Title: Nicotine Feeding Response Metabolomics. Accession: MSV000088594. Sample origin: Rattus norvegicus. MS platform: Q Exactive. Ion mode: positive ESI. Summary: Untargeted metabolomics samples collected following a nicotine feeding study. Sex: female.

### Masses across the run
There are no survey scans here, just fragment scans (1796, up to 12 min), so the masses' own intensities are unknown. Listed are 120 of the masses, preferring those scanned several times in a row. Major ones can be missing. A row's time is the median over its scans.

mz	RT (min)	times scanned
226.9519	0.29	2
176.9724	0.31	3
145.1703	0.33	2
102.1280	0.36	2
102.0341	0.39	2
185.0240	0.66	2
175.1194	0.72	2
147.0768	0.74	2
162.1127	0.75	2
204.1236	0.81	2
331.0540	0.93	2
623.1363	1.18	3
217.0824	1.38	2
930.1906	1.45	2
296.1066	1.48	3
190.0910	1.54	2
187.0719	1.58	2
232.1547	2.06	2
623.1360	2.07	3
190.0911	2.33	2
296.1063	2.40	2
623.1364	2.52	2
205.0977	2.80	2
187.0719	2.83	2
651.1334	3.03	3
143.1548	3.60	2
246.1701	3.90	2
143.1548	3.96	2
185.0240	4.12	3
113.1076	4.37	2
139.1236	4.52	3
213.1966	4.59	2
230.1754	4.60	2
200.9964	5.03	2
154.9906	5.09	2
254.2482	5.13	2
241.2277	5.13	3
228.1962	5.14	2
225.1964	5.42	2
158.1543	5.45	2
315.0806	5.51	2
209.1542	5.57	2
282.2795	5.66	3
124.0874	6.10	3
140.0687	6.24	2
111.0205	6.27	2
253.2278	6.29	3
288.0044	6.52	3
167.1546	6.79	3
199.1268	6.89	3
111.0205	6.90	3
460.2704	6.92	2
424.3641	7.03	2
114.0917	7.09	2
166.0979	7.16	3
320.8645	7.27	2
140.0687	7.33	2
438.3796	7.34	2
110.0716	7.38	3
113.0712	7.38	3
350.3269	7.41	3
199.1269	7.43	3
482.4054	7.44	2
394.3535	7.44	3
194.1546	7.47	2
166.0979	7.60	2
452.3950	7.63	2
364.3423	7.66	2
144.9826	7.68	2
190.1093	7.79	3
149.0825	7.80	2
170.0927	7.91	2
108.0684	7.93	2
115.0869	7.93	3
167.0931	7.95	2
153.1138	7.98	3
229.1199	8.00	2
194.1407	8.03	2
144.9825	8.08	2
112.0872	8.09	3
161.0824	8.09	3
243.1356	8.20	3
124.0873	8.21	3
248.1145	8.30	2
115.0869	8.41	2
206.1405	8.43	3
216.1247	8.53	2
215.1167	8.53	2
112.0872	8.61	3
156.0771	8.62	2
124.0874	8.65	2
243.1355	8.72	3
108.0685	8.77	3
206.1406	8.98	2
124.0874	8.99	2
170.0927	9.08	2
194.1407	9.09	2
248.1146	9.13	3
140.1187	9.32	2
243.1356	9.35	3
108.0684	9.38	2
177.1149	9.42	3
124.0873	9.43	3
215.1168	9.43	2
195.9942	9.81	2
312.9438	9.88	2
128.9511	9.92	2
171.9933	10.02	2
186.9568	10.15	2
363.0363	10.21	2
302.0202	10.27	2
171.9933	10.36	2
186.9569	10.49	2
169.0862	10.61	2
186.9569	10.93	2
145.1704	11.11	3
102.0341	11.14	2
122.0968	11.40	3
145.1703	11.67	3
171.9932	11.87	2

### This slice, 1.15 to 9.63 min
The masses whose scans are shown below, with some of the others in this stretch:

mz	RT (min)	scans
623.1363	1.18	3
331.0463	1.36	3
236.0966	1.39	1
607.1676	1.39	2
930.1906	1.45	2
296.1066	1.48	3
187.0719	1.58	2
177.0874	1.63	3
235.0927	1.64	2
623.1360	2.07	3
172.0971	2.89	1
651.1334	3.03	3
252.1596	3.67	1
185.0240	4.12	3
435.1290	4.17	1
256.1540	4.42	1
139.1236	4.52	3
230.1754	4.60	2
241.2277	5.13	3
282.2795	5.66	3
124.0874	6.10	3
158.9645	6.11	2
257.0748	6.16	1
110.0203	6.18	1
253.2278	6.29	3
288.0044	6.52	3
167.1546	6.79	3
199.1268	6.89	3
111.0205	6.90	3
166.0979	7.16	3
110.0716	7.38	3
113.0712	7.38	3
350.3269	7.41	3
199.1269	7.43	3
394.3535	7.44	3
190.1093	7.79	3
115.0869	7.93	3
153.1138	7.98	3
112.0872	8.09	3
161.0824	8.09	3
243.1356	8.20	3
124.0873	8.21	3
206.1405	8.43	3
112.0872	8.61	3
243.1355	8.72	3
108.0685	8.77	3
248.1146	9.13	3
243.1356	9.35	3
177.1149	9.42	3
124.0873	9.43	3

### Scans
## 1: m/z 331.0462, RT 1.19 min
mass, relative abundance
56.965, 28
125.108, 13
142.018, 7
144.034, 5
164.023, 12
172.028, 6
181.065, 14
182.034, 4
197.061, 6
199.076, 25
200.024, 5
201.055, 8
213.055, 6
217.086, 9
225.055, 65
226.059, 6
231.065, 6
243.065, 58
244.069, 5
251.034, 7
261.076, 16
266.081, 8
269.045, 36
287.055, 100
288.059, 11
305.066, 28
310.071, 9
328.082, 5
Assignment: Small ions: 125.108 C7H13N2+. Tentative formulas, best first: C16H11O8+ 0.31. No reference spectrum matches.

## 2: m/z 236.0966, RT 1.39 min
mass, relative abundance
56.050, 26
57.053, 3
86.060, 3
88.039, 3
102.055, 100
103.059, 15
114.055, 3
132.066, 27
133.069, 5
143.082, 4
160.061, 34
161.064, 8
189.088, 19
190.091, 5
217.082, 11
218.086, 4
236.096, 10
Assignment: Tentatively Ethylenediaminetriacetic acid, O=C(O)CNCCN(CC(=O)O)CC(=O)O (C8H14N2O6, [M+H]+). The selected precursor is its M+1 isotope peak.

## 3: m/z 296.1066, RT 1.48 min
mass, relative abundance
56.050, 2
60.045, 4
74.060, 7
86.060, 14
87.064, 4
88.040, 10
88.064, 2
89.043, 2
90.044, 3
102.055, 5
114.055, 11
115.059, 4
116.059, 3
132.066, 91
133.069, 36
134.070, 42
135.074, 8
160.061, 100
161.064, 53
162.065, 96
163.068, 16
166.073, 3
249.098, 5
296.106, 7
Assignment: Small ions: 132.066 C5H10NO3+, 114.055 C5H8NO2+, 88.040 C3H6NO2+, 86.060 C4H8NO+, 74.060 C3H8NO+. No formula scored well. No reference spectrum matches.

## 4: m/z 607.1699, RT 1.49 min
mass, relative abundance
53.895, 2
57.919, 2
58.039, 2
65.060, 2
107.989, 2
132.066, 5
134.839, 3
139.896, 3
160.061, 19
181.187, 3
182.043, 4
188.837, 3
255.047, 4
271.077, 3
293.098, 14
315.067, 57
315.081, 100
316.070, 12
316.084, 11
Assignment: Small ions: 160.061 C6H10NO4+, 132.066 C5H10NO3+. Tentative formulas, best first: C32H28N2NaO9+ 0.14. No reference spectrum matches.

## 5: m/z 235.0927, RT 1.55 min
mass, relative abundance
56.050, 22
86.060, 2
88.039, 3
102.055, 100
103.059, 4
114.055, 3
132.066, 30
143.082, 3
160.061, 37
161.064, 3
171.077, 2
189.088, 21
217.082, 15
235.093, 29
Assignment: Likely Ethylenediaminetriacetic acid, O=C(O)CNCCN(CC(=O)O)CC(=O)O (C8H14N2O6, [M+H]+).
Peaks: 235.093: C8H15N2O6+ (precursor); 217.082: C8H13N2O5+ (loss of H2O); 189.088: C7H13N2O4+ (loss of CH2O2); 160.061: C6H10NO4+ from *CCN(CC(=O)O)CC(=O)O; 132.066: C5H10NO3+; 102.055: C4H8NO2+ from *CCNCC(=O)O; 56.050: C3H6N+
Structure candidates for C8H14N2O6 [M+H]+, most likely first: Ethylenediaminetriacetic acid, O=C(O)CNCCN(CC(=O)O)CC(=O)O: 0.71; something else: 0.29

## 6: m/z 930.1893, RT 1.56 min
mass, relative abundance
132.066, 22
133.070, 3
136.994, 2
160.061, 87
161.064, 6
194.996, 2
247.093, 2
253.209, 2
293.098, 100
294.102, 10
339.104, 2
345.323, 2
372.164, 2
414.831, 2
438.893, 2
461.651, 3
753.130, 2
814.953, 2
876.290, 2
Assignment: Small ions: 160.061 C6H10NO4+, 132.066 C5H10NO3+. No formula scored well. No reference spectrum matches.

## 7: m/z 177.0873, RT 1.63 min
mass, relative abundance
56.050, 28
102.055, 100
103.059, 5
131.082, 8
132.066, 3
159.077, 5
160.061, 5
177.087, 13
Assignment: Likely Ethylenediaminediacetic acid, O=C(O)CNCCNCC(=O)O (C6H12N2O4, [M+H]+).
Peaks: 177.087: C6H13N2O4+ (precursor); 160.061: C6H10NO4+ (loss of NH3); 159.077: C6H11N2O3+ (loss of H2O); 131.082: C5H11N2O2+ (loss of CH2O2); 102.055: C4H8NO2+ from *CCNCC(=O)O; 56.050: C3H6N+
Structure candidates for C6H12N2O4 [M+H]+, most likely first: Ethylenediaminediacetic acid, O=C(O)CNCCNCC(=O)O: 0.72; 2-[2-aminoethyl(carboxymethyl)amino]acetic acid, NCCN(CC(=O)O)CC(=O)O: 0.11; something else: 0.17

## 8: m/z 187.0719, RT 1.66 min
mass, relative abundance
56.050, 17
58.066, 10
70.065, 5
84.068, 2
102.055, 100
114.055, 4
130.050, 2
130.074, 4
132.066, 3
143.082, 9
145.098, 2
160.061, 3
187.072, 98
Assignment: Ion formula probably C7H11N2O4+.
Peaks: 187.072: C7H11N2O4+ (precursor); 143.082: C6H11N2O2+ (loss of CO2); 114.055: C5H8NO2+ (loss of C2H3NO2); 102.055: C4H8NO2+ (loss of C3H3NO2); 70.065: C4H8N+; 58.066: C3H8N+; 56.050: C3H6N+
Structure candidates for C7H11N2O4 [M]+, most likely first: O=C(O)C[N+]1(CC(=O)O)C=NCC1: 0.11; something else: 0.89

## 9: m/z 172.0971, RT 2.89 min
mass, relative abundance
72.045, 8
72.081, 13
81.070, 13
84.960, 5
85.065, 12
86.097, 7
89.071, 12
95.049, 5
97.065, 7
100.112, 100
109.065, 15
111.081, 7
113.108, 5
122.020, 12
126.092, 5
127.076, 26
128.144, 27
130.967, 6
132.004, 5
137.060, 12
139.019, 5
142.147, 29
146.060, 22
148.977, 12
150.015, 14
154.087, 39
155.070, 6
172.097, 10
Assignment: The ion is C8H14NO3+.
Peaks: 172.097: C8H14NO3+ (precursor); 155.070: C8H11O3+ (loss of NH3); 154.087: C8H12NO2+ (loss of H2O); 137.060: C8H9O2+ (loss of H2O + NH3); 127.076: C7H11O2+ (loss of CH3NO); 126.092: C7H12NO+ (loss of CH2O2); 111.081: C7H11O+ (loss of CH3NO2); 109.065: C7H9O+ (loss of CH5NO2); 100.112: C6H14N+ (loss of C2O3); 97.065: C6H9O+ (loss of C2H5NO2); 95.049: C6H7O+ (loss of C2H7NO2); 86.097: C5H12N+ (loss of C3H2O3); 85.065: C5H9O+ (loss of C3H5NO2); 81.070: C6H9+ (loss of C2H5NO3); 72.081: C4H10N+; 72.045: C3H6NO+

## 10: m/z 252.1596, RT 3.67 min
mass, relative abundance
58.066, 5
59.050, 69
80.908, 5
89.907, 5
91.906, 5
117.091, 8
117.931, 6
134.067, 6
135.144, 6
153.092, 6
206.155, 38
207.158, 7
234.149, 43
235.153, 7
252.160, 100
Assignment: The ion is C14H22NO3+.
Peaks: 252.160: C14H22NO3+ (precursor); 234.149: C14H20NO2+ (loss of H2O); 206.155: C13H20NO+ (loss of CH2O2); 153.092: C9H13O2+ (loss of C5H9NO); 117.091: C6H13O2+; 59.050: C3H7O+; 58.066: C3H8N+

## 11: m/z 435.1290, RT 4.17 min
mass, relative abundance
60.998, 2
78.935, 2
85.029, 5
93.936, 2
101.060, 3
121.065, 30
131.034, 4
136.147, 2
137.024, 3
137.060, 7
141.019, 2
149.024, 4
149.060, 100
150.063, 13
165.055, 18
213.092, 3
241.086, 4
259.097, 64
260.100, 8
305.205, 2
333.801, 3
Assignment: Ion C21H23O10+, likely [M+H]+ of C21H22O10; structure open.
Peaks: 259.097: C15H15O4+; 241.086: C15H13O3+; 165.055: C9H9O3+; 149.060: C9H9O2+; 149.024: C8H5O3+; 137.060: C8H9O2+; 121.065: C8H9O+; 85.029: C4H5O2+
Structure candidates for C21H22O10 [M+H]+, most likely first: CC(C(=O)c1ccc(OC2OC(C(=O)O)C(O)C(O)C2O)cc1O)c1ccc(O)cc1: 0.23; something else: 0.77

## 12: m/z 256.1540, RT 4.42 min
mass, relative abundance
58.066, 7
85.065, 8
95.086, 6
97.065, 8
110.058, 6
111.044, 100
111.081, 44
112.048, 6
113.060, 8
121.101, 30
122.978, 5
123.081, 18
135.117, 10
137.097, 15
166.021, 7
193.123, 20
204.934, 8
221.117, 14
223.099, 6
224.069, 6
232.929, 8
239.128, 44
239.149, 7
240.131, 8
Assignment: Ion C13H22NO4+, likely [M+NH4]+ of C13H18O4; structure open.
Peaks: 239.128: C13H19O4+ (loss of NH3); 221.117: C13H17O3+ (loss of H2O + NH3); 193.123: C12H17O2+ (loss of CH5NO2); 137.097: C9H13O+; 135.117: C10H15+; 123.081: C8H11O+; 121.101: C9H13+; 113.060: C6H9O2+; 111.081: C7H11O+; 111.044: C6H7O2+; 97.065: C6H9O+; 95.086: C7H11+; 85.065: C5H9O+

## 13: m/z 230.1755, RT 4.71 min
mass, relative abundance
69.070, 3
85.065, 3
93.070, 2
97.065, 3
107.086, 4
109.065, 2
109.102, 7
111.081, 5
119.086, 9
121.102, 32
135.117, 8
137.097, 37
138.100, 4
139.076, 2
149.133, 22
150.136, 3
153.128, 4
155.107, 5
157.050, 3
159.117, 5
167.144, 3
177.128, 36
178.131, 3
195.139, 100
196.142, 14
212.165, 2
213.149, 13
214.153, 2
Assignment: Level 3: related to the [M+NH4]+ ion of 2-((1S)-1-Hydroxypentyl)-4-methoxy-2,3-dihydropyran-6-one, CCCCC(O)C1CC(OC)=CC(=O)O1, with +CH2 -O (-1.9793 Da). Likely C12H20O3, observed as [M+NH4]+. Treat the relationship as a lead only.
Peaks: 213.149: C12H21O3+ (loss of NH3); 195.139: C12H19O2+ (loss of H2O + NH3); 177.128: C12H17O+ (loss of 2 H2O + NH3); 167.144: C11H19O+ (loss of CH5NO2); 155.107: C9H15O2+ (loss of C3H9NO); 153.128: C10H17O+ (loss of C2H7NO2); 149.133: C11H17+; 137.097: C9H13O+; 135.117: C10H15+; 121.102: C9H13+; 119.086: C9H11+; 111.081: C7H11O+; 109.102: C8H13+; 109.065: C7H9O+; 107.086: C8H11+; 97.065: C6H9O+; 93.070: C7H9+; 85.065: C5H9O+; 69.070: C5H9+

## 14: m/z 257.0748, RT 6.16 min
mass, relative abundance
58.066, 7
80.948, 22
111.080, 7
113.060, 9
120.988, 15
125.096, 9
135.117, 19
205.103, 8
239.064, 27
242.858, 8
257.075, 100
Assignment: Tentatively Ethylenediaminetriacetic acid, O=C(O)CNCCN(CC(=O)O)CC(=O)O (C8H14N2O6, [M+Na]+). This ion alone may not settle the call.
Peaks: 257.075: C8H14N2NaO6+ (precursor); 239.064: C8H12N2NaO5+ (loss of H2O); 125.096: C8H13O+; 113.060: C6H9O2+; 111.080: C7H11O+; 58.066: C3H8N+

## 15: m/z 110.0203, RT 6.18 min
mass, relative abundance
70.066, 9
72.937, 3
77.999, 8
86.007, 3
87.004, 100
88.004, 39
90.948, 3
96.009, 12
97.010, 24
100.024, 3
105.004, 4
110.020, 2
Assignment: Likely inorganic or metal-containing ion.

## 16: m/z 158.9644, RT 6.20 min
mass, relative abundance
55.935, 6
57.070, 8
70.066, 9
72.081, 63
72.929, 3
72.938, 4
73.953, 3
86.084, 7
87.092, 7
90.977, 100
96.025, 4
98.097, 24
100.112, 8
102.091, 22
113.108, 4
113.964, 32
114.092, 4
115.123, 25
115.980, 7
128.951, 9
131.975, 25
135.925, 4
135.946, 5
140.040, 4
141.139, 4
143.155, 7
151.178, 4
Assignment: Likely salt cluster ion. A better scan would help confirm this.

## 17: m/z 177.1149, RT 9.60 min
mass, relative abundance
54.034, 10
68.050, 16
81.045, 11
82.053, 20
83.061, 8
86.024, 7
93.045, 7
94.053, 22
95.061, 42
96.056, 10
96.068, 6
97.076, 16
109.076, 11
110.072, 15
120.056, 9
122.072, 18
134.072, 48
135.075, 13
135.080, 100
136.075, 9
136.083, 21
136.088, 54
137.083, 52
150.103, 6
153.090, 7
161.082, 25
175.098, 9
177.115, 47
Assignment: The ion is C9H13N4+.
Peaks: 177.115: C9H13N4+ (precursor); 161.082: C8H9N4+ (loss of CH4); 150.103: C8H12N3+ (loss of HCN); 137.083: C6H9N4+ (loss of C3H4); 136.088: C7H10N3+ (loss of C2H3N); 135.080: C7H9N3+•; 134.072: C7H8N3+ (loss of C2H5N); 122.072: C6H8N3+ (loss of C3H5N); 120.056: C6H6N3+ (loss of C3H7N); 110.072: C5H8N3+ (loss of C4H5N); 109.076: C6H9N2+ (loss of C3H4N2); 97.076: C5H9N2+ (loss of C4H4N2); 96.056: C4H6N3+ (loss of C5H7N); 95.061: C5H7N2+ (loss of C4H6N2); 94.053: C5H6N2+•; 93.045: C5H5N2+ (loss of C4H8N2); 83.061: C4H7N2+ (loss of C5H6N2); 81.045: C4H5N2+ (loss of C5H8N2); 68.050: C4H6N+; 54.034: C3H4N+

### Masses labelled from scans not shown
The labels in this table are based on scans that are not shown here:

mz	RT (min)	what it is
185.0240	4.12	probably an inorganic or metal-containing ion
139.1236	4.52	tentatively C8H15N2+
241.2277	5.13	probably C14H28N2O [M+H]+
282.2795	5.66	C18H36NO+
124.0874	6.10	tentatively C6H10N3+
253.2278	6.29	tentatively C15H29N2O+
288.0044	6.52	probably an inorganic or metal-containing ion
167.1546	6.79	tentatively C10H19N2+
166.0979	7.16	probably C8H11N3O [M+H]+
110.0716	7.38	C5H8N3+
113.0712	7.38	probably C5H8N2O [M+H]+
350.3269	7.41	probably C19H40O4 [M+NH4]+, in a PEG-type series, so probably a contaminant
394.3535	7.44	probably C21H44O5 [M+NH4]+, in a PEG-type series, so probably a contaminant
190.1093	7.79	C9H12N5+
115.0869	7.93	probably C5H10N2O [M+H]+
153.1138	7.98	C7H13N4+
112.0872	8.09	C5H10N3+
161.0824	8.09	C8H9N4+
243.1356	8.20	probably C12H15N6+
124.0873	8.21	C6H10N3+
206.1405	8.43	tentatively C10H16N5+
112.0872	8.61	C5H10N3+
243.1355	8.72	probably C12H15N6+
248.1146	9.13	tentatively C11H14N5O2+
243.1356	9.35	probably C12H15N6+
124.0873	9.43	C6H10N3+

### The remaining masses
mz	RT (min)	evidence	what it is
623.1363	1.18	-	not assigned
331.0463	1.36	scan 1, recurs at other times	not assigned (perhaps background, or a peak's tail)
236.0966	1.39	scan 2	perhaps an isotope peak of C8H15N2O6+
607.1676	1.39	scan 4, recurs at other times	not assigned (perhaps background, or a peak's tail)
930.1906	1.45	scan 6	not assigned
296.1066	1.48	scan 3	not assigned
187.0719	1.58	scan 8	tentatively C7H11N2O4+
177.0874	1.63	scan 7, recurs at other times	likely Ethylenediaminediacetic acid, C6H12N2O4 [M+H]+ (perhaps background, or a peak's tail)
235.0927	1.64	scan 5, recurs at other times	likely Ethylenediaminetriacetic acid, C8H14N2O6 [M+H]+ (perhaps background, or a peak's tail)
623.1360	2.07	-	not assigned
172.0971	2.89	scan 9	C8H14NO3+
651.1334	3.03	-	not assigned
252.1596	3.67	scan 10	C14H22NO3+
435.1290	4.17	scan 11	probably C21H22O10 [M+H]+
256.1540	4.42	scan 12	probably C13H18O4 [M+NH4]+
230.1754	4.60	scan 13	probably C12H20O3 [M+NH4]+
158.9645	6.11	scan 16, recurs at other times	probably a salt cluster ion (perhaps background, or a peak's tail)
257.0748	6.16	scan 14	tentatively Ethylenediaminetriacetic acid, C8H14N2O6 [M+Na]+
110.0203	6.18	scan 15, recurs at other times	probably an inorganic or metal-containing ion (perhaps background, or a peak's tail)
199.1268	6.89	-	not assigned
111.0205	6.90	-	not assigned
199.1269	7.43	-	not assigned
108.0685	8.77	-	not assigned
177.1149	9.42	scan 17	C9H13N4+